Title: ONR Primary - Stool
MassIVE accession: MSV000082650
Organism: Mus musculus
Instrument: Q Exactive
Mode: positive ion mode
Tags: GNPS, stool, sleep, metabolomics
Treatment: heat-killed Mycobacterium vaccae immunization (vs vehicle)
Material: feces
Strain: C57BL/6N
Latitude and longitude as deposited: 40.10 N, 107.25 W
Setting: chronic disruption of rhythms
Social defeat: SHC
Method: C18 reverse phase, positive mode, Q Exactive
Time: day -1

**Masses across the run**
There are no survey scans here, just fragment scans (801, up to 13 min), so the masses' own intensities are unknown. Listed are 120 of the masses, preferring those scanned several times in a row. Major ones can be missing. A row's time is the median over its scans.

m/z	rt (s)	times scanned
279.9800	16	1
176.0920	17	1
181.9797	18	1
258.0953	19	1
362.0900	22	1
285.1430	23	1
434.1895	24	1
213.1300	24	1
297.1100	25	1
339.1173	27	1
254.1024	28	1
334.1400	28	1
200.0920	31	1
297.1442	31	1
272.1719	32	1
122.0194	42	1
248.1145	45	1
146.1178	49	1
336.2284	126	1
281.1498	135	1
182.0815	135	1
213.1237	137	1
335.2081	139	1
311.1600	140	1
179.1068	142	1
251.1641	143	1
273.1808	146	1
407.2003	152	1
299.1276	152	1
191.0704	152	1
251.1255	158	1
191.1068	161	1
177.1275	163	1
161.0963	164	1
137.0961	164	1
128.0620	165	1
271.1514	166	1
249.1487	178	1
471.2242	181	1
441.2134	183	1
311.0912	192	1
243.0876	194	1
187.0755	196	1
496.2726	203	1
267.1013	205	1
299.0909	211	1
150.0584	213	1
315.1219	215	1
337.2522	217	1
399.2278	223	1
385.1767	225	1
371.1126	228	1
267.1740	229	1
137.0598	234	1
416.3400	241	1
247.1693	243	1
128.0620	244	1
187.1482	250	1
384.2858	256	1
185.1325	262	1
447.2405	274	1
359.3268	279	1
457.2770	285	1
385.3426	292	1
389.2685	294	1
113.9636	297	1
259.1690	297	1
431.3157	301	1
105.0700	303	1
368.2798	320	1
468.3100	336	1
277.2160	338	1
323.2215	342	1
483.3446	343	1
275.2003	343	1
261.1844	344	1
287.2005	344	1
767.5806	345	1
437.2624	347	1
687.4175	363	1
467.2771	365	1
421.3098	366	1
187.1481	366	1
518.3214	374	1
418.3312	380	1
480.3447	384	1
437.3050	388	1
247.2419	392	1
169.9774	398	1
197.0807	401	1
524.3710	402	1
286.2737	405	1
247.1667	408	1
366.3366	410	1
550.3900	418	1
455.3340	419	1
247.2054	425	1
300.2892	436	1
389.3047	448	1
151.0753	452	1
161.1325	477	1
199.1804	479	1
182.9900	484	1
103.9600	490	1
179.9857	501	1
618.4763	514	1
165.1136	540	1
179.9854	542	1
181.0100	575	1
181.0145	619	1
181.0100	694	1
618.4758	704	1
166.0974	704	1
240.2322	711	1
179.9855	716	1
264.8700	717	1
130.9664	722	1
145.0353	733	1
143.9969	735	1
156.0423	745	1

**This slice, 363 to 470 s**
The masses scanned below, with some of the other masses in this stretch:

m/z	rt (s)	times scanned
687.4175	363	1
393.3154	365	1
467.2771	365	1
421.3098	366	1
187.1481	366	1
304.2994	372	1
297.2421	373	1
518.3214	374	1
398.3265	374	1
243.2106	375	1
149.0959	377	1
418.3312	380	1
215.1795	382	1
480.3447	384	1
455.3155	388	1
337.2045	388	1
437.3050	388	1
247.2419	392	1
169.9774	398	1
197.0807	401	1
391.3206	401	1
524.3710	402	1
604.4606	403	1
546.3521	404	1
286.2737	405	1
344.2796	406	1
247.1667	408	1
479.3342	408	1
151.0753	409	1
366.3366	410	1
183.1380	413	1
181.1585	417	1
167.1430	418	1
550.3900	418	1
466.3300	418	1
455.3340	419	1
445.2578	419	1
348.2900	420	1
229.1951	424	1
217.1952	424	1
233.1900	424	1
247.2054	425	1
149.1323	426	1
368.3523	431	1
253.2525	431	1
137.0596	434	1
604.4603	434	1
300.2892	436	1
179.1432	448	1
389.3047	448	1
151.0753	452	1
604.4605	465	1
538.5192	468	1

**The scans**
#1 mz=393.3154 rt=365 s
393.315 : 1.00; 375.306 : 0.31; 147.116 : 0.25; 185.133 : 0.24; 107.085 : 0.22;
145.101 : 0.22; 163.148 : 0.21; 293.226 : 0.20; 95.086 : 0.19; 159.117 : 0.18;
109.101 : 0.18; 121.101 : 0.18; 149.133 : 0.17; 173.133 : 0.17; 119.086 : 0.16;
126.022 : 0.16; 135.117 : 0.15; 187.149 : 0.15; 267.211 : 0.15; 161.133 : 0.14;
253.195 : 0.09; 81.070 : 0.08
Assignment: The ion is C28H41O+. Confidence 0.90.
Peaks:
81.070 C6H9+
95.086 C7H11+
107.085 C8H11+
109.101 C8H13+
119.086 C9H11+
121.101 C9H13+
135.117 C10H15+
145.101 C11H13+
147.116 C11H15+
149.133 C11H17+
159.117 C12H15+
161.133 C12H17+
163.148 C12H19+
173.133 C13H17+
185.133 C14H17+
187.149 C14H19+
253.195 C19H25+
267.211 C20H27+
293.226 C22H29+
375.306 C28H39+
393.315 C28H41O+ precursor

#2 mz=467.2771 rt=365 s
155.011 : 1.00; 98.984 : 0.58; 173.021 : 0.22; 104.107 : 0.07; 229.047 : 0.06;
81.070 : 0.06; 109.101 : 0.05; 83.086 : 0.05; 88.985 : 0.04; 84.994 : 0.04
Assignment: The ion is C22H44O8P+. Confidence 0.99. Class: Glycerophospholipids.
Peaks:
81.070 C6H9+
83.086 C6H11+
98.984 H4O4P+
109.101 C8H13+
155.011 C3H8O5P+
173.021 C3H10O6P+
229.047 C6H14O7P+

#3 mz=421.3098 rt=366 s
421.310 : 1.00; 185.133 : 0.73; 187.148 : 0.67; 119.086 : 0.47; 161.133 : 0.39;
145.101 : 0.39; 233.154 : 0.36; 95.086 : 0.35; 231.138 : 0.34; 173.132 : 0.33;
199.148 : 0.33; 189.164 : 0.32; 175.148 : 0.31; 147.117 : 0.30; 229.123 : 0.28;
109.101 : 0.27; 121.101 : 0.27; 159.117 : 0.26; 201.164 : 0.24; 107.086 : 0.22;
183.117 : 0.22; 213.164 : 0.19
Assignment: The ion is C29H41O2+. Confidence 0.99.
Peaks:
95.086 C7H11+
107.086 C8H11+
109.101 C8H13+
119.086 C9H11+
121.101 C9H13+
145.101 C11H13+
147.117 C11H15+
159.117 C12H15+
161.133 C12H17+
173.132 C13H17+
175.148 C13H19+
183.117 C14H15+
185.133 C14H17+
187.148 C14H19+
189.164 C14H21+
199.148 C15H19+
201.164 C15H21+
213.164 C16H21+
229.123 C15H17O2+
231.138 C15H19O2+
233.154 C15H21O2+
421.310 C29H41O2+ precursor

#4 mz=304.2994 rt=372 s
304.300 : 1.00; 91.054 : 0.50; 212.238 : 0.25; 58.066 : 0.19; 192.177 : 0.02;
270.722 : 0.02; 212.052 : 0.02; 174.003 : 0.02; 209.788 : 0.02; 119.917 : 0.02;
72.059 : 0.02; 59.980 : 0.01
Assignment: [M]+ of C21H38N: Benzododecinium, CCCCCCCCCCCC[N+](C)(C)Cc1ccccc1, or an isomer much like it. Confidence 0.96. Class: Benzene and substituted derivatives.
Peaks:
58.066 C3H8N+
91.054 C7H7+
212.238 C14H30N+
304.300 C21H38N+ precursor

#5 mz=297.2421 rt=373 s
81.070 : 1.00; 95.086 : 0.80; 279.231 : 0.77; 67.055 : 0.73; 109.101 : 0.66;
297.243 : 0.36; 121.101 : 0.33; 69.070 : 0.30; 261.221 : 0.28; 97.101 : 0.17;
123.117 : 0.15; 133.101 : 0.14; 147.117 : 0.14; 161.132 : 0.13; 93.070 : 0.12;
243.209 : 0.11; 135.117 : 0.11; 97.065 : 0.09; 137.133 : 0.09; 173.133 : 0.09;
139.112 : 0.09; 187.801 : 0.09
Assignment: The ion is C18H33O3+. Confidence 1.00.
Peaks:
67.055 C5H7+
69.070 C5H9+
81.070 C6H9+
93.070 C7H9+
95.086 C7H11+
97.065 C6H9O+
97.101 C7H13+
109.101 C8H13+
121.101 C9H13+
123.117 C9H15+
133.101 C10H13+
135.117 C10H15+
137.133 C10H17+
139.112 C9H15O+
147.117 C11H15+
161.132 C12H17+
261.221 C18H29O+
279.231 C18H31O2+
297.243 C18H33O3+ precursor

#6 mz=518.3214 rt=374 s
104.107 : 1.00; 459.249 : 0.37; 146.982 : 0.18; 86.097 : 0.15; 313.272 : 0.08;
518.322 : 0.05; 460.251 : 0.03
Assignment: [M+Na]+ of LPC 16:0, C24H50NO7P; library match, given at the level the spectrum supports. (lysophosphatidylcholine).
Peaks:
86.097 C5H12N+
104.107 C5H14NO+
146.982 C2H5NaO4P+
459.249 C21H41NaO7P+
518.322 C24H50NNaO7P+ precursor

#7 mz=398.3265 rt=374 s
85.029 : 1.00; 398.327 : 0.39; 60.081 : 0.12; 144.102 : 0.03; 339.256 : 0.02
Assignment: The ion is C23H44NO4+. Confidence 1.00. Class: Fatty Acyls.
Peaks:
60.081 C3H10N+
85.029 C4H5O2+
398.327 C23H44NO4+ precursor

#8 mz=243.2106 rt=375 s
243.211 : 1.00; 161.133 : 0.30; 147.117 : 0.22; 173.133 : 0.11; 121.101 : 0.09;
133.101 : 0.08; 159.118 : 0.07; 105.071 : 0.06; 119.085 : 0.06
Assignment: The ion is C18H27+. Confidence 1.00.
Peaks:
105.071 C8H9+
121.101 C9H13+
133.101 C10H13+
147.117 C11H15+
161.133 C12H17+
173.133 C13H17+
243.211 C18H27+ precursor

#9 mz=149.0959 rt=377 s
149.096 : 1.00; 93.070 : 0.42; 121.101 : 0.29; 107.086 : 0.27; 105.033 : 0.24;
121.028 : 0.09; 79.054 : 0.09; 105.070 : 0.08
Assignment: The ion is C10H13O+. Confidence 1.00.
Peaks:
79.054 C6H7+
93.070 C7H9+
105.033 C7H5O+
105.070 C8H9+
107.086 C8H11+
121.101 C9H13+
149.096 C10H13O+ precursor

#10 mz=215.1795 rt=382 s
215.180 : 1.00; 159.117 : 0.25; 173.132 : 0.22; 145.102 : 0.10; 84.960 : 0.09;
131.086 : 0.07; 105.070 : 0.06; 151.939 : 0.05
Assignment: The ion is C16H23+. Confidence 0.99.
Peaks:
105.070 C8H9+
131.086 C10H11+
145.102 C11H13+
159.117 C12H15+
173.132 C13H17+
215.180 C16H23+ precursor

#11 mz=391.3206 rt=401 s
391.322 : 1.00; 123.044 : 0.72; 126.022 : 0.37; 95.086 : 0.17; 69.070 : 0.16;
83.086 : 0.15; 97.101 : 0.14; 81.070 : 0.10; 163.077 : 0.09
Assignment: Ion formula probably C25H43O3+. Confidence 0.65.
Structure candidates for C25H42O3 [M+H]+, most likely first:
0.13 1-(3,5-dihydroxyphenyl)nonadecan-2-one, CCCCCCCCCCCCCCCCCC(=O)Cc1cc(O)cc(O)c1
0.07 OCCCCCCCCC=CCCCCCCCCCc1cc(O)cc(O)c1 (in silico)
0.03 2-[(Z,2S)-2-hydroxynonadec-14-enyl]benzene-1,4-diol, CCCCC=CCCCCCCCCCCCC(O)Cc1cc(O)ccc1O
0.77 other
Peaks:
69.070 C5H9+
81.070 C6H9+
83.086 C6H11+
95.086 C7H11+
97.101 C7H13+
123.044 C7H7O2+
391.322 C25H43O3+ precursor

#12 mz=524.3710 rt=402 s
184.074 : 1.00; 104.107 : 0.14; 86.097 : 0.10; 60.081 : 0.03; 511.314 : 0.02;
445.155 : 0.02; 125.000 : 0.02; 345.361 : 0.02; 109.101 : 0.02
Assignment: lysophosphatidylcholine; LPC 18:0; C26H54NO7P; [M+H]+.
Peaks:
86.097 C5H12N+
104.107 C5H14NO+
184.074 C5H15NO4P+

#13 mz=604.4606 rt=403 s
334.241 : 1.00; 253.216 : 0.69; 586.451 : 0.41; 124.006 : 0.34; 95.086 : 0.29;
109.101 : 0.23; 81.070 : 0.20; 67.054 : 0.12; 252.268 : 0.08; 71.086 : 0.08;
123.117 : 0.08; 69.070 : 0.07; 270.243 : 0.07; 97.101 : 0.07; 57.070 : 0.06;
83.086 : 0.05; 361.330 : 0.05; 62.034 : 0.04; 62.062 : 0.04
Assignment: C33H66NO6S+; most likely C33H65NO6S as [M+H]+. No structure assigned. Confidence 0.80. Class: Fatty Acyls.
Peaks:
57.070 C4H9+
67.054 C5H7+
69.070 C5H9+
71.086 C5H11+
81.070 C6H9+
83.086 C6H11+
95.086 C7H11+
97.101 C7H13+
109.101 C8H13+
123.117 C9H15+
124.006 C2H6NO3S+
252.268 C17H34N+
253.216 C16H29O2+
270.243 C16H32NO2+
334.241 C17H36NO3S+
361.330 C21H45O4+
586.451 C33H64NO5S+

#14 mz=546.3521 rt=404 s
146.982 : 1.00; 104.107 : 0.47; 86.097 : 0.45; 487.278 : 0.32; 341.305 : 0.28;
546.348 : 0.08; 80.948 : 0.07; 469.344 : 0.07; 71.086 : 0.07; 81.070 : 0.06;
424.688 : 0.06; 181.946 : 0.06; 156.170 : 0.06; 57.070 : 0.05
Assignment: Appears at about the same time as scan 12, and together they fit one molecule, C26H54NO7P, as [M+H]+ there and [M+Na]+ here. So this ion is probably C26H54NNaO7P+.
Peaks:
57.070 C4H9+
71.086 C5H11+
81.070 C6H9+
86.097 C5H12N+
104.107 C5H14NO+
146.982 C2H5NaO4P+
341.305 C21H41O3+
469.344 C25H51NaO4P+
487.278 C23H45NaO7P+
546.348 C26H54NNaO7P+ precursor

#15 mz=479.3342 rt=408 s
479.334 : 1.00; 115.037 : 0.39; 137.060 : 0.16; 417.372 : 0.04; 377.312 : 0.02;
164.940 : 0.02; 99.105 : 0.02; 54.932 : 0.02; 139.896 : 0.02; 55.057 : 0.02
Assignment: Ion formula probably C26H48NaO6+. Confidence 0.50.
Peaks:
115.037 C3H8NaO3+
137.060 C8H9O2+
479.334 C26H48NaO6+ precursor

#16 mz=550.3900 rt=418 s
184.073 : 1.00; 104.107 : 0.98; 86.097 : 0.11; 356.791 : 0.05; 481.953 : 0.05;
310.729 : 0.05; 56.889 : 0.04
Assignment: Probably LPC 20:1, C28H56NO7P, as [M+H]+. Confidence 0.89.
Peaks:
86.097 C5H12N+
104.107 C5H14NO+
184.073 C5H15NO4P+

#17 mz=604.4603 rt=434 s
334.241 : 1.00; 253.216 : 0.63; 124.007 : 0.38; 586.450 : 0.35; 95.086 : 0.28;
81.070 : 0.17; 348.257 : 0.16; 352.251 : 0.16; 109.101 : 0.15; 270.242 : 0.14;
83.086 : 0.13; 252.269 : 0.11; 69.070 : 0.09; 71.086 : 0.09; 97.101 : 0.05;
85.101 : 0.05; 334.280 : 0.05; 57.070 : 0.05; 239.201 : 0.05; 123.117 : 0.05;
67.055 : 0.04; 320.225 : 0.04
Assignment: C33H66NO6S+; most likely C33H65NO6S as [M+H]+. No structure assigned. Confidence 0.81. Class: Fatty Acyls.
Peaks:
57.070 C4H9+
69.070 C5H9+
71.086 C5H11+
81.070 C6H9+
83.086 C6H11+
85.101 C6H13+
95.086 C7H11+
97.101 C7H13+
109.101 C8H13+
123.117 C9H15+
124.007 C2H6NO3S+
239.201 C15H27O2+
252.269 C17H34N+
253.216 C16H29O2+
270.242 C16H32NO2+
334.241 C17H36NO3S+
348.257 C18H38NO3S+
352.251 C17H38NO4S+
586.450 C33H64NO5S+

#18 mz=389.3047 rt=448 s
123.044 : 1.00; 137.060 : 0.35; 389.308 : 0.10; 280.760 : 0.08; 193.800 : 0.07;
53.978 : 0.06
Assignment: Ion formula probably C25H41O3+. Confidence 0.90.
Peaks:
123.044 C7H7O2+
137.060 C8H9O2+
389.308 C25H41O3+ precursor

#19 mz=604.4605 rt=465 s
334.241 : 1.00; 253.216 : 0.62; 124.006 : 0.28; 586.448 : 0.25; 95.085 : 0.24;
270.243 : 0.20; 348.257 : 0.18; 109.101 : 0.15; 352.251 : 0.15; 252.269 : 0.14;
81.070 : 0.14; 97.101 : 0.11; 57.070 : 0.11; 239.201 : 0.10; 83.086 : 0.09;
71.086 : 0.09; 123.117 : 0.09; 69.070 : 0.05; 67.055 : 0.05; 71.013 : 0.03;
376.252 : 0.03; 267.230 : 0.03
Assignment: C33H66NO6S+; most likely C33H65NO6S as [M+H]+. No structure assigned. Confidence 0.81.
Peaks:
57.070 C4H9+
67.055 C5H7+
69.070 C5H9+
71.086 C5H11+
81.070 C6H9+
83.086 C6H11+
95.085 C7H11+
97.101 C7H13+
109.101 C8H13+
123.117 C9H15+
124.006 C2H6NO3S+
239.201 C15H27O2+
252.269 C17H34N+
253.216 C16H29O2+
270.243 C16H32NO2+
334.241 C17H36NO3S+
348.257 C18H38NO3S+
352.251 C17H38NO4S+
586.448 C33H64NO5S+

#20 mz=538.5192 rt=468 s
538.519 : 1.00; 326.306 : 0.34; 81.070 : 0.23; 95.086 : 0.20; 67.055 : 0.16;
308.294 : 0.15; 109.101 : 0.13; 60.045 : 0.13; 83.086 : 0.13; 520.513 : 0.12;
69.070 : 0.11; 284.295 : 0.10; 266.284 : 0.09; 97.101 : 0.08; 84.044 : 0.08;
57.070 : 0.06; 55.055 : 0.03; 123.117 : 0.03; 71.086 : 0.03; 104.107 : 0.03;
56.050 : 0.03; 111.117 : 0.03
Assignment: A weak lead: Cer 34:0;O3, C34H69NO4, [M+H-H2O]+. Confidence 0.66.
Peaks:
55.055 C4H7+
56.050 C3H6N+
57.070 C4H9+
60.045 C2H6NO+
67.055 C5H7+
69.070 C5H9+
71.086 C5H11+
81.070 C6H9+
83.086 C6H11+
84.044 C4H6NO+
95.086 C7H11+
97.101 C7H13+
104.107 C5H14NO+
109.101 C8H13+
111.117 C8H15+
123.117 C9H15+
266.284 C18H36N+
284.295 C18H38NO+
308.294 C20H38NO+
326.306 C20H40NO2+
538.519 C34H68NO3+ precursor

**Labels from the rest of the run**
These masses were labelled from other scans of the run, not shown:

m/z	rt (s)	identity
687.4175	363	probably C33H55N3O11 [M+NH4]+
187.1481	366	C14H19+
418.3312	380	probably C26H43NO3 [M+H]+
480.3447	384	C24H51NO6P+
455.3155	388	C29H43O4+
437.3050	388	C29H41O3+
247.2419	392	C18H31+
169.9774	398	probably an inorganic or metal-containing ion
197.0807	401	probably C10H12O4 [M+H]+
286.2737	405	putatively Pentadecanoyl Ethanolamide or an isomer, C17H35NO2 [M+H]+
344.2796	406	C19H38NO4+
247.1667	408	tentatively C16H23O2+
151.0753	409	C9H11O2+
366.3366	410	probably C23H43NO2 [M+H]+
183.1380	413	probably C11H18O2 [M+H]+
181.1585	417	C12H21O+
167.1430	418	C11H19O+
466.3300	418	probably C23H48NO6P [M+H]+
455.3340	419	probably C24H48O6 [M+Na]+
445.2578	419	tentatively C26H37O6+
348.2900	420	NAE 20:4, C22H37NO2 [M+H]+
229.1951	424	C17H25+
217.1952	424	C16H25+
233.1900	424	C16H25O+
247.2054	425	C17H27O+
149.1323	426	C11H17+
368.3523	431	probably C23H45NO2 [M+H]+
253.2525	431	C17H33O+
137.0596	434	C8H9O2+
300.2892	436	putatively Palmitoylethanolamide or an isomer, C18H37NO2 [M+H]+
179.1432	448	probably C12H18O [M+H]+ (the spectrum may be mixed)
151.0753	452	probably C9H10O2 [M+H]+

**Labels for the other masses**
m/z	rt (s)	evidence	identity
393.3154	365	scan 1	C28H41O+
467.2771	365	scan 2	C22H44O8P+
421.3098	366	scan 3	C29H41O2+
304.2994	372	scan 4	Benzododecinium or an isomer, C21H38N [M]+, usually a lab contaminant
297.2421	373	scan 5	C18H33O3+
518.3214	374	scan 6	putatively LPC 16:0, C24H50NO7P [M+Na]+
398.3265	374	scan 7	C23H44NO4+
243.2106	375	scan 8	C18H27+
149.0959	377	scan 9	C10H13O+
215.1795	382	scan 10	C16H23+
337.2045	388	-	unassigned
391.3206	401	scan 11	tentatively C25H43O3+
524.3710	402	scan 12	LPC 18:0, C26H54NO7P [M+H]+
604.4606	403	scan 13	probably C33H65NO6S [M+H]+
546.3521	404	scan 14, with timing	probably [M+Na]+ of the molecule that gives 524.3710 (LPC 18:0)
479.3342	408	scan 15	tentatively C26H48NaO6+
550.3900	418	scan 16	likely LPC 20:1, C28H56NO7P [M+H]+
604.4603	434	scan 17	probably C33H65NO6S [M+H]+
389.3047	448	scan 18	tentatively C25H41O3+
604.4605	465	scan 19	probably C33H65NO6S [M+H]+
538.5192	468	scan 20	tentatively Cer 34:0;O3, C34H69NO4 [M+H-H2O]+

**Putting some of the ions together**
- At 402 s, 2 masses probably come from one molecule, LPC 18:0 (C26H54NO7P): 524.3710 [M+H]+ and 546.3521 [M+Na]+.